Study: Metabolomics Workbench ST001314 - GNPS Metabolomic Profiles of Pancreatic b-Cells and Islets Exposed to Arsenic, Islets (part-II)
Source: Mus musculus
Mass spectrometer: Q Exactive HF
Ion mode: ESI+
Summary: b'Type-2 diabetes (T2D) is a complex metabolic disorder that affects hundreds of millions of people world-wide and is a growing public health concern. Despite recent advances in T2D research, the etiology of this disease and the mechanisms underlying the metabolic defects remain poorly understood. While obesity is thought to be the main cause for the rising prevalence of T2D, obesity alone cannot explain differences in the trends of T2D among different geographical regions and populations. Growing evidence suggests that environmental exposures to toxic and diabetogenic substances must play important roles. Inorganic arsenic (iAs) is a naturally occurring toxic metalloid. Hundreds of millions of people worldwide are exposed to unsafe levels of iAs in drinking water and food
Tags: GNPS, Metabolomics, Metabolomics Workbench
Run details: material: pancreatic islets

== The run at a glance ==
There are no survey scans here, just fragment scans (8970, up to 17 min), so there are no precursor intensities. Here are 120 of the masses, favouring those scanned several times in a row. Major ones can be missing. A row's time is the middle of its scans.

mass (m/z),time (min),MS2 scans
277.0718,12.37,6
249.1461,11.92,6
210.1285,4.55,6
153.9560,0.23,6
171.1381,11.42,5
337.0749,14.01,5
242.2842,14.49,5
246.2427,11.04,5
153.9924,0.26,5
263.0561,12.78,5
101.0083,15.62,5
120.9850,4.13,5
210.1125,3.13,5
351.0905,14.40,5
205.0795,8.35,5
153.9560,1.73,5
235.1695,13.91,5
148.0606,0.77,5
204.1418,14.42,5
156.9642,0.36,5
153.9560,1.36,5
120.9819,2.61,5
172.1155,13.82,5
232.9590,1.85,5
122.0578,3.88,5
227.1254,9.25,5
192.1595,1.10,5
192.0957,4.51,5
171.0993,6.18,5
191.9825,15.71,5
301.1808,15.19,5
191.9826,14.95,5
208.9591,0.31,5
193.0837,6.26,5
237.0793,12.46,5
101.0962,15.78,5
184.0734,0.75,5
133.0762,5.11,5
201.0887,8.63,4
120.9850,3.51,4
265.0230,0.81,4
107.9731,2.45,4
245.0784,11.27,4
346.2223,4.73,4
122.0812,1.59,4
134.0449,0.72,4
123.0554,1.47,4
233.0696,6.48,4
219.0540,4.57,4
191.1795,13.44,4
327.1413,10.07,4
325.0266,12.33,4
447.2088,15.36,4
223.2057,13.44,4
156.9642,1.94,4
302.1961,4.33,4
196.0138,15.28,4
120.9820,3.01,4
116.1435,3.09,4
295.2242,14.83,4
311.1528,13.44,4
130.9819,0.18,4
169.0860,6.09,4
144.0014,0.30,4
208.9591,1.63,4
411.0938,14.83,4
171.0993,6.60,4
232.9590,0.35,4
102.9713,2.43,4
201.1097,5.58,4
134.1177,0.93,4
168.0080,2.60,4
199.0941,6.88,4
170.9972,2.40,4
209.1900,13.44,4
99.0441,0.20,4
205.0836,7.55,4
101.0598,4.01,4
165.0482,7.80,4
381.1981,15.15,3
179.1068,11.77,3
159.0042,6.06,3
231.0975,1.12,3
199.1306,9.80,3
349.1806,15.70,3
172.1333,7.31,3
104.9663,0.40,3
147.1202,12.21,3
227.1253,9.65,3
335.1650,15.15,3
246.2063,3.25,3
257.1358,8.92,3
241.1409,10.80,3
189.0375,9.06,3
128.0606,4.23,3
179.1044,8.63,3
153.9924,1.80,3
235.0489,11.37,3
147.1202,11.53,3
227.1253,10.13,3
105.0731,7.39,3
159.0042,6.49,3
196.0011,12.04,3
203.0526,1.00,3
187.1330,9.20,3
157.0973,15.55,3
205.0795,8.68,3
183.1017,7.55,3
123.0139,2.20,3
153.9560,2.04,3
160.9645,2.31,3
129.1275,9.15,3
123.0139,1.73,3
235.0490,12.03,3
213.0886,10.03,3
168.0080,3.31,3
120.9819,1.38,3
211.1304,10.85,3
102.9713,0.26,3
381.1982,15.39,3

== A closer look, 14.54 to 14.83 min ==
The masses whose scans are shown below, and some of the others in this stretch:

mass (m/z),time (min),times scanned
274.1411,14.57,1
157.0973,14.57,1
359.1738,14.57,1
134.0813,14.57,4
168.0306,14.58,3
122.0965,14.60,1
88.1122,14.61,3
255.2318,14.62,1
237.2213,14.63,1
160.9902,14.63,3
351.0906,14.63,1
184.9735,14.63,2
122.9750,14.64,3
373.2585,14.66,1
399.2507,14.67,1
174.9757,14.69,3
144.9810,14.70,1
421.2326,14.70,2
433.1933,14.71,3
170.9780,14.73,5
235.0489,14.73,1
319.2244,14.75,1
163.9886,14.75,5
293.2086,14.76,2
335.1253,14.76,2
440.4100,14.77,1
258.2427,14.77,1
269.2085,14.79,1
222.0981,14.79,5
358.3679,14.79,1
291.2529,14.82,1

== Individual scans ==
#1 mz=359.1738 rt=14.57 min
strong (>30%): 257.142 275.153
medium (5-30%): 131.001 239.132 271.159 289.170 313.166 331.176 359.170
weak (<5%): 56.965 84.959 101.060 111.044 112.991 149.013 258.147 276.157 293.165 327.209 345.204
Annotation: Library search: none. Candidate ion formulas, none certain: C14H33O6P2+ 0.12.

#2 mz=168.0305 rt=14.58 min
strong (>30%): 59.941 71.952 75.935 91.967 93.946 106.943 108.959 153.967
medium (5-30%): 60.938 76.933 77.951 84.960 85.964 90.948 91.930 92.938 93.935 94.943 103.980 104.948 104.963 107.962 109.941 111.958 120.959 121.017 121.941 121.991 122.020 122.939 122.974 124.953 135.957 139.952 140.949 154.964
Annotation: Reads as inorganic or metal-containing ion.

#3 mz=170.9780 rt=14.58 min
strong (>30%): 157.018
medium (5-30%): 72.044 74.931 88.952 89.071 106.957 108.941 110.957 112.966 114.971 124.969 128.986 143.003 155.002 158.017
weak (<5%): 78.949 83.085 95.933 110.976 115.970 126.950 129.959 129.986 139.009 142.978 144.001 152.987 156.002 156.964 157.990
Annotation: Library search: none. No formula scored well. Precursor loses C2H4O2 to 110.957.

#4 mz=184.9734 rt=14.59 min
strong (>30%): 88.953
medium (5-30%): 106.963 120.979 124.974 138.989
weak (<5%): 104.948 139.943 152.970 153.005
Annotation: Reads as inorganic or metal-containing ion.

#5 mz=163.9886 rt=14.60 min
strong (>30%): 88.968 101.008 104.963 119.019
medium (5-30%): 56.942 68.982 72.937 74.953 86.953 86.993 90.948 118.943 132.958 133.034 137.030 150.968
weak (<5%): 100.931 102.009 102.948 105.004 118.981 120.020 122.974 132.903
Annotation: Reads as inorganic or metal-containing ion.

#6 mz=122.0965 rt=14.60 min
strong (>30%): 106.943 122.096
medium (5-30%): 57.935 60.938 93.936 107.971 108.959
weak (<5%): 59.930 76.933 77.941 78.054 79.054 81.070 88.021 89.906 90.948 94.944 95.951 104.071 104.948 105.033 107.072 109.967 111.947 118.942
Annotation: Tentative composition C8H12N+. This spectrum alone may not be enough to confirm it.

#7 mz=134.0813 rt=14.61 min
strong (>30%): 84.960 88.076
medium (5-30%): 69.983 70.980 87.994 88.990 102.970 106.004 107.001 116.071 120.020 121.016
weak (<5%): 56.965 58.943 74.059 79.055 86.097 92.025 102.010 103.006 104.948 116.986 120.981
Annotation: C5H12NO3+; most likely C5H11NO3 as [M+H]+. No structure assigned. Some main peaks are unassigned, so the spectrum may be mixed.

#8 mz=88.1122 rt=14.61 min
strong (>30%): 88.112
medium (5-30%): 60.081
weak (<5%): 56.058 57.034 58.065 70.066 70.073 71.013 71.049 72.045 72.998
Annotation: C5H14N+; most likely C5H13N as [M+H]+. No structure assigned. Likely class: Organonitrogen compounds.
Fragment ions:
58.065 C3H8N+ (C2H6 lost)
60.081 C3H10N+ (C2H4 lost)
88.112 C5H14N+ precursor
Structure candidates for C5H13N [M+H]+, most likely first:
N-ethylpropan-1-amine, CCCNCC (0.19)
N,N-Diethylmethylamine, CCN(C)CC (0.10)
N-ethylpropan-2-amine, CCNC(C)C (0.04)
Isoamylamine, CC(C)CCN (0.04)
Pentylamine, CCCCCN (0.04)
not listed (0.59)

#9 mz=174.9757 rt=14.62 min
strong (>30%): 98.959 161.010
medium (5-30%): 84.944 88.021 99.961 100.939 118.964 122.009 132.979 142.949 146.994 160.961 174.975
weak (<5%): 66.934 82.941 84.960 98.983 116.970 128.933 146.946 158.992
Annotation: Reads as inorganic or metal-containing ion.

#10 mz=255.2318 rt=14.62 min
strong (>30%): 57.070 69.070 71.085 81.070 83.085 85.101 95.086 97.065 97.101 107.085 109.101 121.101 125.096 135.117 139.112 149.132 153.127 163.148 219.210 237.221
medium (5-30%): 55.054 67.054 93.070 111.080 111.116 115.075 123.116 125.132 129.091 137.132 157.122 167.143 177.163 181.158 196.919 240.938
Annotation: Ion formula C16H31O2+; adduct and structure open. Likely class: Fatty Acyls.
Fragment ions:
55.054 C4H7+
57.070 C4H9+ (C12H22O2 lost)
67.054 C5H7+ (C11H24O2 lost)
69.070 C5H9+ (C11H22O2 lost)
71.085 C5H11+ (C11H20O2 lost)
81.070 C6H9+ (C10H22O2 lost)
83.085 C6H11+ (C10H20O2 lost)
85.101 C6H13+ (C10H18O2 lost)
93.070 C7H9+
95.086 C7H11+ (C9H20O2 lost)
97.065 C6H9O+ (C10H22O lost)
97.101 C7H13+ (C9H18O2 lost)
107.085 C8H11+
109.101 C8H13+ (C8H18O2 lost)
111.080 C7H11O+ (C9H20O lost)
111.116 C8H15+ (C8H16O2 lost)
115.075 C6H11O2+ (C10H20 lost)
121.101 C9H13+
123.116 C9H15+ (C7H16O2 lost)
125.096 C8H13O+ (C8H18O lost)
125.132 C9H17+ (C7H14O2 lost)
129.091 C7H13O2+ (C9H18 lost)
135.117 C10H15+
137.132 C10H17+ (C6H14O2 lost)
139.112 C9H15O+ (C7H16O lost)
153.127 C10H17O+ (C6H14O lost)
157.122 C9H17O2+ (C7H14 lost)
167.143 C11H19O+ (C5H12O lost)
177.163 C13H21+
181.158 C12H21O+ (C4H10O lost)
219.210 C16H27+ (2 H2O lost)
237.221 C16H29O+ (H2O lost)

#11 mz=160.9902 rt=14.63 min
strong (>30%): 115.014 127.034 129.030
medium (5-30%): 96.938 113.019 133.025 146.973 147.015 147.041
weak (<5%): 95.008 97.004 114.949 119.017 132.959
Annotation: Reads as magnesium adduct ion (MgC7H5OS+).

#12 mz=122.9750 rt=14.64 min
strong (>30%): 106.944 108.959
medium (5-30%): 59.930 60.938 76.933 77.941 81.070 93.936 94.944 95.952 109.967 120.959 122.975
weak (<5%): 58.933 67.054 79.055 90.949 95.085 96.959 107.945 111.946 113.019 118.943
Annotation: Reads as inorganic or metal-containing ion.

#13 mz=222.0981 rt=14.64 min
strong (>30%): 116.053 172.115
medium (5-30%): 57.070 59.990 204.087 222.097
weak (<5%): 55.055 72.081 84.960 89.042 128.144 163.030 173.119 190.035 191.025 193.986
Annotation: [M+H]+ of C9H19NOS2; best candidate, uncertain: hydroxy N,N-dibutylcarbamodithioate, CCCCN(CCCC)C(=S)SO.
Fragment ions:
55.055 C4H7+ (C5H13NOS2 lost)
57.070 C4H9+ (C5H11NOS2 lost)
59.990 CH2NS+ (C8H18OS lost)
116.053 C5H10NS+ (C4H10OS lost)
172.115 C9H18NS+ (H2OS lost)
204.087 C9H18NS2+ (H2O lost)
222.097 C9H20NOS2+ precursor
Structure candidates for C9H19NOS2 [M+H]+, most likely first:
hydroxy N,N-dibutylcarbamodithioate, CCCCN(CCCC)C(=S)SO (0.60)
not listed (0.40)

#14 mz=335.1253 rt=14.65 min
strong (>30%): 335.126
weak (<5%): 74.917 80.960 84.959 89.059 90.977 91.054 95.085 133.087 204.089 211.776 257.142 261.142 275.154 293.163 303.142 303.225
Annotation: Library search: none. No formula scored well.

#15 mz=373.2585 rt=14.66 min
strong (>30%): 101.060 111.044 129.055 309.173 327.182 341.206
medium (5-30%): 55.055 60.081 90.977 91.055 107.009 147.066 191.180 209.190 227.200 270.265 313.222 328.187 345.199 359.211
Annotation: C20H37O6+; most likely C20H36O6 as [M+H]+. No structure assigned.

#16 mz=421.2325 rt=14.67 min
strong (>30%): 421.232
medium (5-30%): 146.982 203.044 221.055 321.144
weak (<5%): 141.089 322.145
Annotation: C18H39NaO7P+; most likely C18H39O7P as [M+Na]+. No structure assigned. Likely class: Organic phosphoric acids and derivatives.
Fragment ions:
141.089 C6H14NaO2+
146.982 C2H5NaO4P+
203.044 C6H13NaO4P+
221.055 C6H15NaO5P+
321.144 C12H27NaO6P+ (C6H12O lost)
421.232 C18H39NaO7P+ precursor
Structure candidates for C18H39O7P [M+Na]+, most likely first:
Tri(butoxyethyl)phosphate, CCCCOCCOP(=O)(OCCOCCCC)OCCOCCCC (0.17)
not listed (0.83)

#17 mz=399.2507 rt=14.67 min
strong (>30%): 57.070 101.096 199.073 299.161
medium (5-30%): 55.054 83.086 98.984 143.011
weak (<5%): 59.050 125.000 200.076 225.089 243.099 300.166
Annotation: Elutes with scan 16, and together they fit one molecule, C18H39O7P, as [M+Na]+ there and [M+H]+ here. Best structure, with high confidence: Tri(butoxyethyl)phosphate, CCCCOCCOP(=O)(OCCOCCCC)OCCOCCCC (C18H39O7P, [M+H]+). Likely class: Organic phosphoric acids and derivatives.
Fragment ions:
55.054 C4H7+
57.070 C4H9+
83.086 C6H11+
98.984 H4O4P+
101.096 C6H13O+
125.000 C2H6O4P+
143.011 C2H8O5P+
199.073 C6H16O5P+
299.161 C12H28O6P+ (C6H12O lost)
Structure candidates for C18H39O7P [M+H]+, most likely first:
Tri(butoxyethyl)phosphate, CCCCOCCOP(=O)(OCCOCCCC)OCCOCCCC (0.97)
not listed (0.03)

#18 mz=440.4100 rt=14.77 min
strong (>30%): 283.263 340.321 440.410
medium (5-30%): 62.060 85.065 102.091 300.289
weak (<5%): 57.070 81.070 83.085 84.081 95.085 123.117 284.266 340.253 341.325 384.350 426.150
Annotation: C27H54NO3+; most likely C27H53NO3 as [M+H]+. No structure assigned.
Fragment ions:
57.070 C4H9+
62.060 C2H8NO+
84.081 C5H10N+
85.065 C5H9O+
102.091 C5H12NO+
123.117 C9H15+
283.263 C18H35O2+ (C9H19NO lost)
300.289 C18H38NO2+ (C9H16O lost)
340.321 C21H42NO2+ (C6H12O lost)
440.410 C27H54NO3+ precursor
Structure candidates for C27H53NO3 [M+H]+, most likely first:
CCCCCCCCCCCCCCCC(=O)OCCN1C(C)(C)CC(O)CC1(C)C (in silico) (0.20)
not listed (0.80)

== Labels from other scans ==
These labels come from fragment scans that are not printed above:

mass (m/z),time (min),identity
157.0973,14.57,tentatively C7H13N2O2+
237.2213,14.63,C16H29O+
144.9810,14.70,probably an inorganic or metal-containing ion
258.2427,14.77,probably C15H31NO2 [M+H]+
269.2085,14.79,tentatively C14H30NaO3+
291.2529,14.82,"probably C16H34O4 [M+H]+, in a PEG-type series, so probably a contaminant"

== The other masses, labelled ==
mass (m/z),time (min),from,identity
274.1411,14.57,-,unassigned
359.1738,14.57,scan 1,unassigned
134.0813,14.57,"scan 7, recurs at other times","probably C5H11NO3 [M+H]+ (the spectrum may be mixed) (perhaps background, or a peak's tail)"
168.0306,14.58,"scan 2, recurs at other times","probably an inorganic or metal-containing ion (perhaps background, or a peak's tail)"
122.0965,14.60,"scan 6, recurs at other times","tentatively C8H12N+ (perhaps background, or a peak's tail)"
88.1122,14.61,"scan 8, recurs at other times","probably C5H13N [M+H]+ (perhaps background, or a peak's tail)"
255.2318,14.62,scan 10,C16H31O2+
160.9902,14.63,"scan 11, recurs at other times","probably a magnesium adduct ion (perhaps background, or a peak's tail)"
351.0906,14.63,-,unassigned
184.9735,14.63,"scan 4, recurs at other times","probably an inorganic or metal-containing ion (perhaps background, or a peak's tail)"
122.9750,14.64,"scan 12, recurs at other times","probably an inorganic or metal-containing ion (perhaps background, or a peak's tail)"
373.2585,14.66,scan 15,probably C20H36O6 [M+H]+
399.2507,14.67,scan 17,"Tri(butoxyethyl)phosphate, C18H39O7P [M+H]+, usually a lab contaminant"
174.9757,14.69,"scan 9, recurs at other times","probably an inorganic or metal-containing ion (perhaps background, or a peak's tail)"
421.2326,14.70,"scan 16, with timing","probably [M+Na]+ of the molecule that gives 399.2507 (Tri(butoxyethyl)phosphate), usually a lab contaminant"
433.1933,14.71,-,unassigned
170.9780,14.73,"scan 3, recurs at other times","unassigned (perhaps background, or a peak's tail)"
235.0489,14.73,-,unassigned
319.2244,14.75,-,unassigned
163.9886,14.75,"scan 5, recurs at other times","probably an inorganic or metal-containing ion (perhaps background, or a peak's tail)"
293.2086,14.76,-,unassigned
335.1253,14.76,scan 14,unassigned
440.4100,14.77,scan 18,probably C27H53NO3 [M+H]+
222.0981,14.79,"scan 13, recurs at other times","tentatively hydroxy N,N-dibutylcarbamodithioate, C9H19NOS2 [M+H]+, usually a lab contaminant (perhaps background, or a peak's tail)"
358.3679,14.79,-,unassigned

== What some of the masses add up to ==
- At 14.67 min, 2 masses probably come from one molecule, Tri(butoxyethyl)phosphate (C18H39O7P), usually a lab contaminant: 399.2507 [M+H]+ and 421.2326 [M+Na]+.